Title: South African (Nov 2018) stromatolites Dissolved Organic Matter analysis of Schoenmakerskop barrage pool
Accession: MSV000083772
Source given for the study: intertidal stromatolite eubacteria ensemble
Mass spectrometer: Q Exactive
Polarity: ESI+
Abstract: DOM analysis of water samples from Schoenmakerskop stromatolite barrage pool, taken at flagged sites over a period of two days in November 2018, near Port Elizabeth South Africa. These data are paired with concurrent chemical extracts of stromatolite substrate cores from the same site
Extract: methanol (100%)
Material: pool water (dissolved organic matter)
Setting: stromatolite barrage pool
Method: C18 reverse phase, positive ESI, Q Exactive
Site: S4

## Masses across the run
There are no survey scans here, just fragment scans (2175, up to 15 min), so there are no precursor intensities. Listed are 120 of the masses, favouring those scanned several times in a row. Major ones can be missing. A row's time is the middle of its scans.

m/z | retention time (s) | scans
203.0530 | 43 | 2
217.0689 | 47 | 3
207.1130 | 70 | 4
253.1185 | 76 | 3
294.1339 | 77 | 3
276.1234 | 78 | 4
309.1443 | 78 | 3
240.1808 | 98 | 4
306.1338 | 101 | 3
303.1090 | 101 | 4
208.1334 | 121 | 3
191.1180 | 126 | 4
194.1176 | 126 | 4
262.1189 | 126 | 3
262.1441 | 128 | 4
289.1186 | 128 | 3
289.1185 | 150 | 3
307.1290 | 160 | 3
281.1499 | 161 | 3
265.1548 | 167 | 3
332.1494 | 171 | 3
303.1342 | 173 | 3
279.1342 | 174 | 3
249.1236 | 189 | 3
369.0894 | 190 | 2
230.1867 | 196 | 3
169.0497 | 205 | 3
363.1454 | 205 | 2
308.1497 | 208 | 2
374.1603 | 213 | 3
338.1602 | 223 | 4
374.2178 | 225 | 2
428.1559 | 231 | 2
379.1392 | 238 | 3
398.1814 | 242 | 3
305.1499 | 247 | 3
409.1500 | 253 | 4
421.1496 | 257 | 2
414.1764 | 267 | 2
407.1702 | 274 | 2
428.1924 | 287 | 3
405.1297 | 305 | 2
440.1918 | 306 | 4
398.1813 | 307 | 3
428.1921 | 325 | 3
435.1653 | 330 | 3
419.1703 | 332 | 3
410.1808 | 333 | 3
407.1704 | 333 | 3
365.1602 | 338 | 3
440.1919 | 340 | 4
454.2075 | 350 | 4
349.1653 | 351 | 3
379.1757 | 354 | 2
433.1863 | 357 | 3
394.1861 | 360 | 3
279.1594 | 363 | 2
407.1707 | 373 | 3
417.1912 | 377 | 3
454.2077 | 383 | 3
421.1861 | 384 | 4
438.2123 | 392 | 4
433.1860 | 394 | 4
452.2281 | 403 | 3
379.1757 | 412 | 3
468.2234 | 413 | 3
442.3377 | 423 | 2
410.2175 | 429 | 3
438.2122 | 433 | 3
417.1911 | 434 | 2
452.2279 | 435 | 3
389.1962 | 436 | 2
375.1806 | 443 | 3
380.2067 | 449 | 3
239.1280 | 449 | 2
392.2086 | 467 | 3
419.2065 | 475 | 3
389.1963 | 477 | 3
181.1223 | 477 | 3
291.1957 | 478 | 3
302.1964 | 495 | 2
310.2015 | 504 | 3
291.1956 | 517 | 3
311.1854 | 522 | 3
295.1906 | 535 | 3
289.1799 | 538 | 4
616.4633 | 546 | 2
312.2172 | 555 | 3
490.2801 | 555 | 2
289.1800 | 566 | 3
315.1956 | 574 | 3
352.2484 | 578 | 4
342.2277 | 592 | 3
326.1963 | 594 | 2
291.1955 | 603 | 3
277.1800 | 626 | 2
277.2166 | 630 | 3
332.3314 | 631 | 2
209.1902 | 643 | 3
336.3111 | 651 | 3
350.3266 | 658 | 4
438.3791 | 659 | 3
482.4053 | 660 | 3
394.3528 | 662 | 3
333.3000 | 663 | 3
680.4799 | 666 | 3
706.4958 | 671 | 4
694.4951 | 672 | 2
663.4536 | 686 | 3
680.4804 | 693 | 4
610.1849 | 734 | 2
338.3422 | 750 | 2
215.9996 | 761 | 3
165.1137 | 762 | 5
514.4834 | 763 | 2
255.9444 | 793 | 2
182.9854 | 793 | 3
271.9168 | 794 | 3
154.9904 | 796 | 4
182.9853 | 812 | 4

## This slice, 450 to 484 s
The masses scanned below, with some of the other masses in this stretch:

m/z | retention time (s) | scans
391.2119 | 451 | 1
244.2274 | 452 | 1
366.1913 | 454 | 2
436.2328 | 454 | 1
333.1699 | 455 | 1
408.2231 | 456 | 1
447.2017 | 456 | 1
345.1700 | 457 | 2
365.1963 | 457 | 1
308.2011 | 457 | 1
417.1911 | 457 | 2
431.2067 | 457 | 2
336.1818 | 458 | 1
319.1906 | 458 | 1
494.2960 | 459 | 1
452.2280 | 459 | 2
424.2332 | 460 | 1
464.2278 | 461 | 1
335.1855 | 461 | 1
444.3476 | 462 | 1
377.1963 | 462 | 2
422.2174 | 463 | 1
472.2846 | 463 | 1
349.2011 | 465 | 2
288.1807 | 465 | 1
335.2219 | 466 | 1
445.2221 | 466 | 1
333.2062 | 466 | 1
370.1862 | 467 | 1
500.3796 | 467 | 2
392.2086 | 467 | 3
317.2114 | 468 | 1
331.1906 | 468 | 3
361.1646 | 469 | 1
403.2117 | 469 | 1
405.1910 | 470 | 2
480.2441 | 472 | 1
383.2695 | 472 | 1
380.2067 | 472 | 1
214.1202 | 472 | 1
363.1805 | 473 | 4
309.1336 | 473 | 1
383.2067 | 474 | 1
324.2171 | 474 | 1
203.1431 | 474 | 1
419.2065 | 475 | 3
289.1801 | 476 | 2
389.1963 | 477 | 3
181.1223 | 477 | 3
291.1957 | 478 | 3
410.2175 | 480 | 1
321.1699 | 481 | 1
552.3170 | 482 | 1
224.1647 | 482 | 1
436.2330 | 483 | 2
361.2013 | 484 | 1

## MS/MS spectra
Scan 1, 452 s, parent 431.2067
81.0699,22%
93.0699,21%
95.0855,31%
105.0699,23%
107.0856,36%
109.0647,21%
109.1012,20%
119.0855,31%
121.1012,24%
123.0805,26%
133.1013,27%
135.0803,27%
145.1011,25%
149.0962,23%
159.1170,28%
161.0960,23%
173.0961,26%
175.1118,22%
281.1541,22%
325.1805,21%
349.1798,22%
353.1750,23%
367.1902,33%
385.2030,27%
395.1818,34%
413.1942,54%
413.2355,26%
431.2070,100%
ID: Ion C24H31O7+, likely [M+H]+ of C24H30O7; structure open. Estimated probability 0.85.
Fragment ions:
431.2070 = C24H31O7+ precursor
367.1902 = C23H27O4+ (loss of CH2O2 + H2O)
353.1750 = C22H25O4+ (loss of C2H6O3)
349.1798 = C23H25O3+
325.1805 = C21H25O3+
281.1541 = C19H21O2+
175.1118 = C12H15O+
173.0961 = C12H13O+
161.0960 = C11H13O+
159.1170 = C12H15+
149.0962 = C10H13O+
145.1011 = C11H13+
119.0855 = C9H11+
109.1012 = C8H13+
109.0647 = C7H9O+
107.0856 = C8H11+
105.0699 = C8H9+
95.0855 = C7H11+
93.0699 = C7H9+
81.0699 = C6H9+

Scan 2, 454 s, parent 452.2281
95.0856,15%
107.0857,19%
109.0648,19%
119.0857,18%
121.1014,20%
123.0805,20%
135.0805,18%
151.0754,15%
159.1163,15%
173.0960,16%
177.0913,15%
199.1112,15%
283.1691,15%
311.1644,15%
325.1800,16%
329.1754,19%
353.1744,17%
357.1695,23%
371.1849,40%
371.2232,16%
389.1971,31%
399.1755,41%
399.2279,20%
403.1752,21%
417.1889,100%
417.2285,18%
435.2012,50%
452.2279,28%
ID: Ion C23H34NO8+, likely [M+NH4]+ of C23H30O8; structure open. Estimated probability 0.97.
Fragment ions:
452.2279 = C23H34NO8+ precursor
435.2012 = C23H31O8+ (loss of NH3)
403.1752 = C22H27O7+
389.1971 = C22H29O6+ (loss of CH5NO2)
371.1849 = C22H27O5+
357.1695 = C21H25O5+
353.1744 = C22H25O4+
329.1754 = C20H25O4+
325.1800 = C21H25O3+
311.1644 = C20H23O3+
283.1691 = C19H23O2+
199.1112 = C14H15O+
177.0913 = C11H13O2+
173.0960 = C12H13O+
159.1163 = C12H15+
151.0754 = C9H11O2+
119.0857 = C9H11+
109.0648 = C7H9O+
107.0857 = C8H11+
95.0856 = C7H11+

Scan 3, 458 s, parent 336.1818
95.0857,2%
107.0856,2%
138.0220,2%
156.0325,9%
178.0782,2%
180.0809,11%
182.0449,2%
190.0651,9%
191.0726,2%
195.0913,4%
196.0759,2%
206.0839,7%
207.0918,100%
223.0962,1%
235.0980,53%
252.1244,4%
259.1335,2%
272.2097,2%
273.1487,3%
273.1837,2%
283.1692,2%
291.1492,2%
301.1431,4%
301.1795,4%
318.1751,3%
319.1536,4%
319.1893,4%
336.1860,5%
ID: [M+H]+ of C19H21N5O, probably N-[[4-[2-(2H-tetrazol-5-yl)phenyl]phenyl]methyl]pentanamide, CCCCC(=O)NCc1ccc(-c2ccccc2-c2nn[nH]n2)cc1. Estimated probability 0.73. Likely class: Benzene and substituted derivatives.
Ranked candidates for C19H21N5O [M+H]+:
N-[[4-[2-(2H-tetrazol-5-yl)phenyl]phenyl]methyl]pentanamide, CCCCC(=O)NCc1ccc(-c2ccccc2-c2nn[nH]n2)cc1, p=73%
not listed, p=27%
Fragment ions:
235.0980 = C14H11N4+ (*Cc1ccc(-c2ccccc2-c2nn[nH]n2)cc1)
207.0918 = C14H11N2+
195.0913 = C13H11N2+
190.0651 = C14H8N+
180.0809 = C13H10N+

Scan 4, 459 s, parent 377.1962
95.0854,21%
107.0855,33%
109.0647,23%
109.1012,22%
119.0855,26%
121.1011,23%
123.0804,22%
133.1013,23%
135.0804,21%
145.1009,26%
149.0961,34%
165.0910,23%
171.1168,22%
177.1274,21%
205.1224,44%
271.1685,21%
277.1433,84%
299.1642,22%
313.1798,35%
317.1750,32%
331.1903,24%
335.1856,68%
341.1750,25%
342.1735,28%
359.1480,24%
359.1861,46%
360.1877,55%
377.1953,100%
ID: Ion C21H29O6+, likely [M+H]+ of C21H28O6; structure open. Estimated probability 0.84.
Fragment ions:
377.1953 = C21H29O6+ precursor
359.1861 = C21H27O5+ (loss of H2O)
341.1750 = C21H25O4+ (loss of 2 H2O)
335.1856 = C19H27O5+ (loss of C2H2O)
331.1903 = C20H27O4+ (loss of CH2O2)
317.1750 = C19H25O4+ (loss of C2H4O2)
313.1798 = C20H25O3+ (loss of CH2O2 + H2O)
299.1642 = C19H23O3+ (loss of C2H6O3)
277.1433 = C16H21O4+
271.1685 = C18H23O2+
205.1224 = C13H17O2+
177.1274 = C12H17O+
171.1168 = C13H15+
165.0910 = C10H13O2+
149.0961 = C10H13O+
145.1009 = C11H13+
119.0855 = C9H11+
109.1012 = C8H13+
109.0647 = C7H9O+
107.0855 = C8H11+
95.0854 = C7H11+

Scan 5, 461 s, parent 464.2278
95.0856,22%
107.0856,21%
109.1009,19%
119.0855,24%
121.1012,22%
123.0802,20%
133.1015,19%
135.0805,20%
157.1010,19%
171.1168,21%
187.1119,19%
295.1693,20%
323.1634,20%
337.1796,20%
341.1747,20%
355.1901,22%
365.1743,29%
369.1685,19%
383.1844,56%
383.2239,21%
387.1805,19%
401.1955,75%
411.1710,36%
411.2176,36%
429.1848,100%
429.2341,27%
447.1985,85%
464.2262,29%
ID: Ion C24H34NO8+, likely [M+NH4]+ of C24H30O8; structure open. Estimated probability 0.77.
Fragment ions:
464.2262 = C24H34NO8+ precursor
401.1955 = C23H29O6+ (loss of CH5NO2)
387.1805 = C22H27O6+ (loss of C2H7NO2)
383.1844 = C23H27O5+
369.1685 = C22H25O5+
365.1743 = C23H25O4+
355.1901 = C22H27O4+
341.1747 = C21H25O4+
337.1796 = C22H25O3+
323.1634 = C21H23O3+
295.1693 = C20H23O2+
187.1119 = C13H15O+
171.1168 = C13H15+
157.1010 = C12H13+
119.0855 = C9H11+
109.1009 = C8H13+
107.0856 = C8H11+
95.0856 = C7H11+

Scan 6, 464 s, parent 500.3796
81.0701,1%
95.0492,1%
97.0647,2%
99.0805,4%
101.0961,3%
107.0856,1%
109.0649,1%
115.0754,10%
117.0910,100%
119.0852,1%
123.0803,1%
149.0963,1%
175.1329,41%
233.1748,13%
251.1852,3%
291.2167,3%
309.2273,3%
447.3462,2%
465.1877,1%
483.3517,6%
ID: [M+NH4]+ of C24H50O9, probably PPG (8), CC(O)COC(C)COC(C)COC(C)COC(C)COC(C)COC(C)COC(C)CO. Estimated probability 0.77. Likely class: Organooxygen compounds.
Ranked candidates for C24H50O9 [M+NH4]+:
PPG (8), CC(O)COC(C)COC(C)COC(C)COC(C)COC(C)COC(C)COC(C)CO, p=77%
OCCCOCCCOCCCOCCCOCCCOCCCOCCCOCCCO, p=5%
CC(O)COC(C)COC(C)COC(C)COCC(C)OCC(C)OCC(C)OCC(C)O, p=4%
not listed, p=14%
Fragment ions:
483.3517 = C24H51O9+ (loss of NH3)
233.1748 = C12H25O4+
175.1329 = C9H19O3+
117.0910 = C6H13O2+
115.0754 = C6H11O2+
99.0805 = C6H11O+

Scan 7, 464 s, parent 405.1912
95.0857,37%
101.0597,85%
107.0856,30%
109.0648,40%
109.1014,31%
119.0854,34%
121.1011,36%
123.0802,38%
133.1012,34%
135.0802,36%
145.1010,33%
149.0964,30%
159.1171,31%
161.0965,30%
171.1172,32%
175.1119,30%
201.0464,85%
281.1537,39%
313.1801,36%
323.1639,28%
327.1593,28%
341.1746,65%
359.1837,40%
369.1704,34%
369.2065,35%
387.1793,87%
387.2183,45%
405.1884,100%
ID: Ion C22H29O7+, likely [M+H]+ of C22H28O7; structure open. Estimated probability 0.84.
Fragment ions:
405.1884 = C22H29O7+ precursor
387.1793 = C22H27O6+ (loss of H2O)
369.1704 = C22H25O5+ (loss of 2 H2O)
341.1746 = C21H25O4+ (loss of CH2O2 + H2O)
327.1593 = C20H23O4+ (loss of C2H6O3)
323.1639 = C21H23O3+
313.1801 = C20H25O3+ (loss of C2H4O4)
281.1537 = C19H21O2+
175.1119 = C12H15O+
171.1172 = C13H15+
161.0965 = C11H13O+
159.1171 = C12H15+
149.0964 = C10H13O+
145.1010 = C11H13+
119.0854 = C9H11+
109.1014 = C8H13+
109.0648 = C7H9O+
107.0856 = C8H11+
101.0597 = C5H9O2+
95.0857 = C7H11+

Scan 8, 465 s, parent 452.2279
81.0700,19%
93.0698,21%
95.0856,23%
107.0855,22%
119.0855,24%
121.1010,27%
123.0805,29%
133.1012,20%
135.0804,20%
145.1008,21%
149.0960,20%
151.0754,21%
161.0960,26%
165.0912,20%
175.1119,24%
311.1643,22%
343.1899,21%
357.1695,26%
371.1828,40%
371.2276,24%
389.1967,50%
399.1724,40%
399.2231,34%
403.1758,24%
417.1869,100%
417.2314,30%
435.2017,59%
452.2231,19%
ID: Ion C23H34NO8+, likely [M+NH4]+ of C23H30O8; structure open. Estimated probability 0.97.
Fragment ions:
452.2231 = C23H34NO8+ precursor
435.2017 = C23H31O8+ (loss of NH3)
403.1758 = C22H27O7+
389.1967 = C22H29O6+ (loss of CH5NO2)
357.1695 = C21H25O5+
343.1899 = C21H27O4+
311.1643 = C20H23O3+
175.1119 = C12H15O+
165.0912 = C10H13O2+
161.0960 = C11H13O+
151.0754 = C9H11O2+
149.0960 = C10H13O+
145.1008 = C11H13+
119.0855 = C9H11+
107.0855 = C8H11+
95.0856 = C7H11+
93.0698 = C7H9+
81.0700 = C6H9+

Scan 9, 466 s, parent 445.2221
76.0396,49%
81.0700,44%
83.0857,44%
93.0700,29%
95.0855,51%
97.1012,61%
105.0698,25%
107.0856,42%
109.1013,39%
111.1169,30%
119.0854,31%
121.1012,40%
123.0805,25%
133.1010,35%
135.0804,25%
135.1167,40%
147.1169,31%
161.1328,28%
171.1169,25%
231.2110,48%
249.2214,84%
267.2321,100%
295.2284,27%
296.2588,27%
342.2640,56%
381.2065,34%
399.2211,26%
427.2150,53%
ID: Mass differences fit CH2O2 + H2O to 381.2065. Low-mass fragments fit 171.1169 C13H15+, 161.1328 C12H17+, 147.1169 C11H15+, 135.1167 C10H15+, 119.0854 C9H11+, 111.1169 C8H15+, 109.1013 C8H13+, 107.0856 C8H11+, 105.0698 C8H9+, 97.1012 C7H13+, 95.0855 C7H11+, 93.0700 C7H9+, 83.0857 C6H11+, 81.0700 C6H9+, 76.0396 C2H6NO2+. Formula: undetermined. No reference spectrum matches.

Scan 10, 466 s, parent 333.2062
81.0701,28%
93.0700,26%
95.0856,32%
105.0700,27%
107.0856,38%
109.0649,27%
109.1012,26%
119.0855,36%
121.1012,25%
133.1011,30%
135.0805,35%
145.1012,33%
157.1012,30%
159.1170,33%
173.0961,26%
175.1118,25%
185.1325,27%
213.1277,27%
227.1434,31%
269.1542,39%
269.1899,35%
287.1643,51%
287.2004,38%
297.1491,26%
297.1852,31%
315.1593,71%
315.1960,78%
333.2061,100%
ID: Ion C20H29O4+, likely [M+H]+ of C20H28O4; structure open. Estimated probability 0.89.
Fragment ions:
333.2061 = C20H29O4+ precursor
315.1960 = C20H27O3+ (loss of H2O)
297.1852 = C20H25O2+ (loss of 2 H2O)
287.2004 = C19H27O2+ (loss of CH2O2)
287.1643 = C18H23O3+ (loss of C2H6O)
269.1899 = C19H25O+ (loss of CH2O2 + H2O)
269.1542 = C18H21O2+
227.1434 = C16H19O+
213.1277 = C15H17O+
185.1325 = C14H17+
175.1118 = C12H15O+
173.0961 = C12H13O+
159.1170 = C12H15+
157.1012 = C12H13+
145.1012 = C11H13+
119.0855 = C9H11+
109.1012 = C8H13+
109.0649 = C7H9O+
107.0856 = C8H11+
105.0700 = C8H9+
95.0856 = C7H11+
93.0700 = C7H9+
81.0701 = C6H9+

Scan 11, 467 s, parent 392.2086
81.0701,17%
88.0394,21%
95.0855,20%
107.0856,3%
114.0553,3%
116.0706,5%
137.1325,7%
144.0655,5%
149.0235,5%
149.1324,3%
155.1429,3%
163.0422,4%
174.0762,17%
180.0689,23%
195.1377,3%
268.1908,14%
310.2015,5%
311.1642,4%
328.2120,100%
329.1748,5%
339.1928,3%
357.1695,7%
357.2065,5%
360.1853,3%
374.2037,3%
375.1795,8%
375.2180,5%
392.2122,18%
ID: Ion C18H34NO6S+, likely [M+H]+ of C18H33NO6S; structure open. Estimated probability 0.77.
Fragment ions:
392.2122 = C18H34NO6S+ precursor
328.2120 = C17H30NO5+ (loss of CH4OS)
310.2015 = C17H28NO4+
268.1908 = C15H26NO3+
180.0689 = C6H14NO3S+
174.0762 = C7H12NO4+
149.0235 = C8H5O3+
144.0655 = C6H10NO3+
137.1325 = C10H17+
116.0706 = C5H10NO2+
95.0855 = C7H11+
88.0394 = C3H6NO2+
81.0701 = C6H9+

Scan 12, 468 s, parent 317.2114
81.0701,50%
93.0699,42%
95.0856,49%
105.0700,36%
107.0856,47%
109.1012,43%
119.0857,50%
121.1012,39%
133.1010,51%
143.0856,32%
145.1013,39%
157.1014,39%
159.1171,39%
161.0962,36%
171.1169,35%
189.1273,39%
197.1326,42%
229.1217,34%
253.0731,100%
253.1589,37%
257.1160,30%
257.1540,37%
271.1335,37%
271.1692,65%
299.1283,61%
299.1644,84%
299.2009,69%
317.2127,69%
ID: Ion C20H29O3+, likely [M+H]+ of C20H28O3; structure open. Estimated probability 0.72.
Fragment ions:
317.2127 = C20H29O3+ precursor
299.2009 = C20H27O2+ (loss of H2O)
271.1692 = C18H23O2+ (loss of C2H6O)
257.1540 = C17H21O2+ (loss of C3H8O)
253.1589 = C18H21O+
229.1217 = C15H17O2+ (loss of C5H12O)
197.1326 = C15H17+
189.1273 = C13H17O+
171.1169 = C13H15+
161.0962 = C11H13O+
159.1171 = C12H15+
157.1014 = C12H13+
145.1013 = C11H13+
143.0856 = C11H11+
119.0857 = C9H11+
109.1012 = C8H13+
107.0856 = C8H11+
105.0700 = C8H9+
95.0856 = C7H11+
93.0699 = C7H9+
81.0701 = C6H9+

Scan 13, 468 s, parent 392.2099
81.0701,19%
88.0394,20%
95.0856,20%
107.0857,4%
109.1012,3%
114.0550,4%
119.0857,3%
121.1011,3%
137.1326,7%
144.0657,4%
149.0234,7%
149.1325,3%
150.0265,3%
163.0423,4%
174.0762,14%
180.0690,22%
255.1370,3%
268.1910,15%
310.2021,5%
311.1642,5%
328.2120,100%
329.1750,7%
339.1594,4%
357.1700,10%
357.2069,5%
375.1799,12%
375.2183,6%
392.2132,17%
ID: Ion C18H34NO6S+, likely [M+H]+ of C18H33NO6S; structure open. Estimated probability 0.76.
Fragment ions:
392.2132 = C18H34NO6S+ precursor
328.2120 = C17H30NO5+ (loss of CH4OS)
310.2021 = C17H28NO4+
268.1910 = C15H26NO3+
180.0690 = C6H14NO3S+
174.0762 = C7H12NO4+
163.0423 = C6H11O3S+
149.0234 = C8H5O3+
137.1326 = C10H17+
107.0857 = C8H11+
95.0856 = C7H11+
88.0394 = C3H6NO2+
81.0701 = C6H9+

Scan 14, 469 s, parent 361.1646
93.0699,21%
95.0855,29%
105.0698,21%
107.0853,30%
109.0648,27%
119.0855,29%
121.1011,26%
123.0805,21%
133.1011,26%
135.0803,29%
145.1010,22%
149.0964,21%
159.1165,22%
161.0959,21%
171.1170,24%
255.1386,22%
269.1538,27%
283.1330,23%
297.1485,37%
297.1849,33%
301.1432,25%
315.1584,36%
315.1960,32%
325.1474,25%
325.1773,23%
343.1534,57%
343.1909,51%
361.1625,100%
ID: Ion formula C20H25O6+; adduct and structure open. A better scan would help confirm this. Estimated probability 0.97.
Fragment ions:
361.1625 = C20H25O6+ precursor
343.1534 = C20H23O5+ (loss of H2O)
315.1584 = C19H23O4+ (loss of CH2O2)
301.1432 = C18H21O4+ (loss of C2H4O2)
297.1485 = C19H21O3+ (loss of CH2O2 + H2O)
283.1330 = C18H19O3+ (loss of C2H6O3)
269.1538 = C18H21O2+ (loss of C2H4O4)
255.1386 = C17H19O2+
171.1170 = C13H15+
161.0959 = C11H13O+
159.1165 = C12H15+
149.0964 = C10H13O+
145.1010 = C11H13+
119.0855 = C9H11+
109.0648 = C7H9O+
107.0853 = C8H11+
105.0698 = C8H9+
95.0855 = C7H11+
93.0699 = C7H9+

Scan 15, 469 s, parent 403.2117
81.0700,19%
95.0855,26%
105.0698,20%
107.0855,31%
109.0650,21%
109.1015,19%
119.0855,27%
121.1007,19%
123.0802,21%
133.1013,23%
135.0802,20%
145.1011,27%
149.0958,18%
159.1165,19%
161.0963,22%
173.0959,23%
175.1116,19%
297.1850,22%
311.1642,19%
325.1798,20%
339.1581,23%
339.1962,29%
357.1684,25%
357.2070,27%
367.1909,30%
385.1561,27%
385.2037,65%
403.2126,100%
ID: Ion C23H31O6+, likely [M+H]+ of C23H30O6; structure open. Estimated probability 0.84.
Fragment ions:
403.2126 = C23H31O6+ precursor
367.1909 = C23H27O4+ (loss of 2 H2O)
357.2070 = C22H29O4+ (loss of CH2O2)
339.1962 = C22H27O3+ (loss of CH2O2 + H2O)
339.1581 = C21H23O4+
325.1798 = C21H25O3+ (loss of C2H6O3)
311.1642 = C20H23O3+ (loss of C3H8O3)
297.1850 = C20H25O2+
175.1116 = C12H15O+
173.0959 = C12H13O+
161.0963 = C11H13O+
159.1165 = C12H15+
149.0958 = C10H13O+
145.1011 = C11H13+
119.0855 = C9H11+
109.1015 = C8H13+
109.0650 = C7H9O+
107.0855 = C8H11+
105.0698 = C8H9+
95.0855 = C7H11+
81.0700 = C6H9+

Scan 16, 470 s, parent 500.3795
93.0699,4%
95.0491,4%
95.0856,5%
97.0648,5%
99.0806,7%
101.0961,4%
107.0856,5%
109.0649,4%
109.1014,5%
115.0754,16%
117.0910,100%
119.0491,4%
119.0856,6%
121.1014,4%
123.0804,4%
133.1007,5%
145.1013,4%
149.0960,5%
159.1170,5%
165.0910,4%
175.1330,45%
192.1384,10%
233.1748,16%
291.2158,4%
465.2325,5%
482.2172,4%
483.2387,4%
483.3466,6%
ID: [M+NH4]+ of C24H50O9, probably PPG (8), CC(O)COC(C)COC(C)COC(C)COC(C)COC(C)COC(C)COC(C)CO. Estimated probability 0.73. Likely class: Organooxygen compounds.
Ranked candidates for C24H50O9 [M+NH4]+:
PPG (8), CC(O)COC(C)COC(C)COC(C)COC(C)COC(C)COC(C)COC(C)CO, p=73%
OCCCOCCCOCCCOCCCOCCCOCCCOCCCOCCCO, p=5%
CC(O)COC(C)COC(C)COC(C)COCC(C)OCC(C)OCC(C)OCC(C)O, p=4%
not listed, p=18%
Fragment ions:
233.1748 = C12H25O4+
192.1384 = C12H18NO+
175.1330 = C9H19O3+
159.1170 = C12H15+
149.0960 = C10H13O+
119.0856 = C9H11+
117.0910 = C6H13O2+
115.0754 = C6H11O2+
109.1014 = C8H13+
107.0856 = C8H11+
99.0806 = C6H11O+
97.0648 = C6H9O+
95.0856 = C7H11+

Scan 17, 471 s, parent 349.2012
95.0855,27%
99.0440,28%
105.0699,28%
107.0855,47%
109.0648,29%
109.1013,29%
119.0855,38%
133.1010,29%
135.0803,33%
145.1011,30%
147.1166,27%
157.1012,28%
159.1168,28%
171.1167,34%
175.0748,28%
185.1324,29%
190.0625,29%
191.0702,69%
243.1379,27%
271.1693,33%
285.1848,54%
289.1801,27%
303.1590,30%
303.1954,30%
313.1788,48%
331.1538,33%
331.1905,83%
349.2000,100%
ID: Ion formula C20H29O5+; adduct and structure open. Estimated probability 0.99.
Fragment ions:
349.2000 = C20H29O5+ precursor
331.1905 = C20H27O4+ (loss of H2O)
313.1788 = C20H25O3+ (loss of 2 H2O)
303.1954 = C19H27O3+ (loss of CH2O2)
303.1590 = C18H23O4+ (loss of C2H6O)
289.1801 = C18H25O3+ (loss of C2H4O2)
285.1848 = C19H25O2+ (loss of CH2O2 + H2O)
271.1693 = C18H23O2+ (loss of C2H6O3)
243.1379 = C16H19O2+
191.0702 = C11H11O3+
190.0625 = C11H10O3+•
185.1324 = C14H17+
175.0748 = C11H11O2+
171.1167 = C13H15+
159.1168 = C12H15+
157.1012 = C12H13+
147.1166 = C11H15+
145.1011 = C11H13+
119.0855 = C9H11+
109.1013 = C8H13+
109.0648 = C7H9O+
107.0855 = C8H11+
105.0699 = C8H9+
99.0440 = C5H7O2+
95.0855 = C7H11+

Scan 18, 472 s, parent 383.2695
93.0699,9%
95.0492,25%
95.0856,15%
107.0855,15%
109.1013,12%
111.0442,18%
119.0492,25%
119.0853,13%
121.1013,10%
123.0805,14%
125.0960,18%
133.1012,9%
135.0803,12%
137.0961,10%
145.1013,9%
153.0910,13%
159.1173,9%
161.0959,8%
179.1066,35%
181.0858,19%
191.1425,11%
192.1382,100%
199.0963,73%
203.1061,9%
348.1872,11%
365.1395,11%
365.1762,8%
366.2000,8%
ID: Ion formula C24H35N2O2+; adduct and structure open. A better scan would help confirm this. Estimated probability 0.97.
Fragment ions:
203.1061 = C13H15O2+
192.1382 = C12H18NO+
191.1425 = C13H19O+
179.1066 = C11H15O2+
161.0959 = C11H13O+
159.1173 = C12H15+
153.0910 = C9H13O2+
145.1013 = C11H13+
137.0961 = C9H13O+
125.0960 = C8H13O+
119.0853 = C9H11+
119.0492 = C8H7O+
111.0442 = C6H7O2+
109.1013 = C8H13+
107.0855 = C8H11+
95.0856 = C7H11+
95.0492 = C6H7O+
93.0699 = C7H9+

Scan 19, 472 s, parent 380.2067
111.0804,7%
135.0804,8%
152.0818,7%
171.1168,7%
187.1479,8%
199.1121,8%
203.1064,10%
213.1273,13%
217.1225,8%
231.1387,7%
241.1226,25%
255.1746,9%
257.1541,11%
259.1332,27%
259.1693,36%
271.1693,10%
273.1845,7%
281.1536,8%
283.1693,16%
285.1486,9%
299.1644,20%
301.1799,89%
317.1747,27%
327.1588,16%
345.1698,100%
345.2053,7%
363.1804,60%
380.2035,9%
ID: Ion C20H30NO6+, likely [M+NH4]+ of C20H26O6; structure open. Estimated probability 0.99.
Fragment ions:
380.2035 = C20H30NO6+ precursor
363.1804 = C20H27O6+ (loss of NH3)
345.1698 = C20H25O5+ (loss of H2O + NH3)
327.1588 = C20H23O4+ (loss of 2 H2O + NH3)
317.1747 = C19H25O4+ (loss of CH5NO2)
301.1799 = C19H25O3+ (loss of CH5NO3)
299.1644 = C19H23O3+
285.1486 = C18H21O3+
283.1693 = C19H23O2+
281.1536 = C19H21O2+
273.1845 = C18H25O2+
271.1693 = C18H23O2+
259.1693 = C17H23O2+
259.1332 = C16H19O3+
257.1541 = C17H21O2+
255.1746 = C18H23O+
231.1387 = C15H19O2+
217.1225 = C14H17O2+
213.1273 = C15H17O+
203.1064 = C13H15O2+
199.1121 = C14H15O+
187.1479 = C14H19+
171.1168 = C13H15+
111.0804 = C7H11O+

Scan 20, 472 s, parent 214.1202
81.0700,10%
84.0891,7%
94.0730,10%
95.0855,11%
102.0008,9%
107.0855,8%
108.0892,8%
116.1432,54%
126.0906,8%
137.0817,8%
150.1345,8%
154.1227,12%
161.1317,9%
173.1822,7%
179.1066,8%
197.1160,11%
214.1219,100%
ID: Ion formula C12H17NNaO+; adduct and structure open. Another ion of the same compound would help confirm this.

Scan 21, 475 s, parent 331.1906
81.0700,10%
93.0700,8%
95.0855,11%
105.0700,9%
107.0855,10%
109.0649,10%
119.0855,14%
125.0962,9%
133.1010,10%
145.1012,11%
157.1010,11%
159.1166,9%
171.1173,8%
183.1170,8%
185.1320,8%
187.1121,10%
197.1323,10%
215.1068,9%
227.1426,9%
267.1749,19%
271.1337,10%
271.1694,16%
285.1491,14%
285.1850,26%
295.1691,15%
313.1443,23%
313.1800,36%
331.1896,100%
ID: Ion formula C20H27O4+; adduct and structure open. Estimated probability 1.00.
Fragment ions:
331.1896 = C20H27O4+ precursor
313.1800 = C20H25O3+ (loss of H2O)
295.1691 = C20H23O2+ (loss of 2 H2O)
285.1850 = C19H25O2+ (loss of CH2O2)
285.1491 = C18H21O3+ (loss of C2H6O)
271.1694 = C18H23O2+ (loss of C2H4O2)
271.1337 = C17H19O3+ (loss of C3H8O)
267.1749 = C19H23O+ (loss of CH2O2 + H2O)
227.1426 = C16H19O+
215.1068 = C14H15O2+
197.1323 = C15H17+
187.1121 = C13H15O+
185.1320 = C14H17+
183.1170 = C14H15+
171.1173 = C13H15+
159.1166 = C12H15+
157.1010 = C12H13+
145.1012 = C11H13+
125.0962 = C8H13O+
119.0855 = C9H11+
109.0649 = C7H9O+
107.0855 = C8H11+
105.0700 = C8H9+
95.0855 = C7H11+
93.0700 = C7H9+
81.0700 = C6H9+

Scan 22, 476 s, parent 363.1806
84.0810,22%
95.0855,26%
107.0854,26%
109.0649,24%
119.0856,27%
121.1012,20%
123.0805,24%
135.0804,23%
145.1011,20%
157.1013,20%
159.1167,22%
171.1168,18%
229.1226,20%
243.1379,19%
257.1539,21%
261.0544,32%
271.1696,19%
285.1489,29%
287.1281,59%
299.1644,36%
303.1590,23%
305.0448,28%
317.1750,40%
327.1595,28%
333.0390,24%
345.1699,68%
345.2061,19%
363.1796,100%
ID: Mass differences fit H2O to 345.1699, 2 H2O to 327.1595, CH2O2 to 317.1750, CH2O2 + H2O to 299.1644. Low-mass fragments fit 171.1168 C13H15+, 159.1167 C12H15+, 157.1013 C12H13+, 145.1011 C11H13+, 119.0856 C9H11+, 109.0649 C7H9O+, 107.0854 C8H11+, 95.0855 C7H11+, 84.0810 C5H10N+. Often a marker: 84.0810 (lysine or pipecolate immonium); isomers are possible. Formula: undetermined. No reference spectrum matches.

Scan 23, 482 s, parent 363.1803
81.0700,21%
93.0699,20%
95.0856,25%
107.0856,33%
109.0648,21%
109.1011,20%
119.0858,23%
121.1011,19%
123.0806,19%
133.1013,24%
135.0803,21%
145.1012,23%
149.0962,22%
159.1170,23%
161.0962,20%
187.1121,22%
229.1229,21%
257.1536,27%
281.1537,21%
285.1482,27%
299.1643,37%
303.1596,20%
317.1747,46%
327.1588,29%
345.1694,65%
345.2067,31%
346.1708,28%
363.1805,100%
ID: Ion C20H27O6+, likely [M+H]+ of C20H26O6; structure open. Estimated probability 0.93.
Fragment ions:
363.1805 = C20H27O6+ precursor
345.1694 = C20H25O5+ (loss of H2O)
327.1588 = C20H23O4+ (loss of 2 H2O)
317.1747 = C19H25O4+ (loss of CH2O2)
303.1596 = C18H23O4+ (loss of C2H4O2)
299.1643 = C19H23O3+ (loss of CH2O2 + H2O)
285.1482 = C18H21O3+ (loss of C2H6O3)
281.1537 = C19H21O2+
257.1536 = C17H21O2+
229.1229 = C15H17O2+
187.1121 = C13H15O+
161.0962 = C11H13O+
159.1170 = C12H15+
149.0962 = C10H13O+
145.1012 = C11H13+
119.0858 = C9H11+
109.1011 = C8H13+
109.0648 = C7H9O+
107.0856 = C8H11+
95.0856 = C7H11+
93.0699 = C7H9+
81.0700 = C6H9+

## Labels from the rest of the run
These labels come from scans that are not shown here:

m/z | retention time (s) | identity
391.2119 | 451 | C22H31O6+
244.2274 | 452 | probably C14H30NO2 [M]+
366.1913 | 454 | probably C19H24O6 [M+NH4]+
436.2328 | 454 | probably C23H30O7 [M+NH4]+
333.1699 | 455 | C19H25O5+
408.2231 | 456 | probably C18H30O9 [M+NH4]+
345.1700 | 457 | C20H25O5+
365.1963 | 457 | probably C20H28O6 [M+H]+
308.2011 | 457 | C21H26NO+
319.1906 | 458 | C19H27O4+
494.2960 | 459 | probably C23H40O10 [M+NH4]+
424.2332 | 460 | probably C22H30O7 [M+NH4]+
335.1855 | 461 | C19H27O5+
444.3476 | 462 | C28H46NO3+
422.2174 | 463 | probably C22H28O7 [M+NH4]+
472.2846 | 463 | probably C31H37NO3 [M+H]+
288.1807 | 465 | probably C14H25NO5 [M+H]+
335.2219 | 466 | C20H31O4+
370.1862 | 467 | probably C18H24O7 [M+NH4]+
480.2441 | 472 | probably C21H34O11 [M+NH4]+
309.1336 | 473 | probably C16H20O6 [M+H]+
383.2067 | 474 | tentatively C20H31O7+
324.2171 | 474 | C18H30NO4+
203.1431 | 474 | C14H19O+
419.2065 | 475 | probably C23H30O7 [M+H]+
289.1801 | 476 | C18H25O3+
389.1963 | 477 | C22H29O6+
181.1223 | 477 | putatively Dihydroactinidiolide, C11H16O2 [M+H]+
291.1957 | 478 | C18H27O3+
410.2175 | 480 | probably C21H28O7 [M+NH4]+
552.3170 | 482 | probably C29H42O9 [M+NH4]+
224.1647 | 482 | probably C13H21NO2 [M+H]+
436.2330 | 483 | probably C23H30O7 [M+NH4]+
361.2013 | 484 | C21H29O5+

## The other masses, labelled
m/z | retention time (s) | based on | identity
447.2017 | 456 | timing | probably [M+H]+ of the molecule that gives 464.2278 (C24H30O8)
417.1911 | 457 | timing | probably [M+H-H2O]+ of the molecule that gives 452.2280 (C23H30O8)
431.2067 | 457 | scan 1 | probably C24H30O7 [M+H]+
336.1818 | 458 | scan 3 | likely N-[[4-[2-(2H-tetrazol-5-yl)phenyl]phenyl]methyl]pentanamide, C19H21N5O [M+H]+
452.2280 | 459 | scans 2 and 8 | probably C23H30O8 [M+NH4]+
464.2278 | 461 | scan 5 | probably C24H30O8 [M+NH4]+
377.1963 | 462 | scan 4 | probably C21H28O6 [M+H]+
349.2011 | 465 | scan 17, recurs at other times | C20H29O5+ (perhaps background, or a peak's tail)
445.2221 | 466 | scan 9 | unlabelled
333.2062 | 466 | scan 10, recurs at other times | probably C20H28O4 [M+H]+ (perhaps background, or a peak's tail)
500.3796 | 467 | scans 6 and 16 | likely PPG (8), C24H50O9 [M+NH4]+, usually a lab contaminant
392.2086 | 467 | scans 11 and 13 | probably C18H33NO6S [M+H]+
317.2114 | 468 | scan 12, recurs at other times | probably C20H28O3 [M+H]+ (perhaps background, or a peak's tail)
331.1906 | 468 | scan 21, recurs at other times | C20H27O4+ (perhaps background, or a peak's tail)
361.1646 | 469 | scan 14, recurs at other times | probably C20H25O6+ (perhaps background, or a peak's tail)
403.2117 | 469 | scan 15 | probably C23H30O6 [M+H]+
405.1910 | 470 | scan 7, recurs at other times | probably C22H28O7 [M+H]+ (perhaps background, or a peak's tail)
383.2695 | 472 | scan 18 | probably C24H35N2O2+
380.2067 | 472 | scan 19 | probably C20H26O6 [M+NH4]+
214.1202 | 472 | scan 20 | probably C12H17NNaO+
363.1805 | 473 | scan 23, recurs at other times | probably C20H26O6 [M+H]+ (perhaps background, or a peak's tail)
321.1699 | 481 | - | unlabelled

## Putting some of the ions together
- At 459 s, 2 masses probably come from one molecule, C23H30O8: 452.2280 [M+NH4]+ and 417.1911 [M+H-H2O]+.
- At 461 s, 2 masses probably come from one molecule, C24H30O8: 464.2278 [M+NH4]+ and 447.2017 [M+H]+.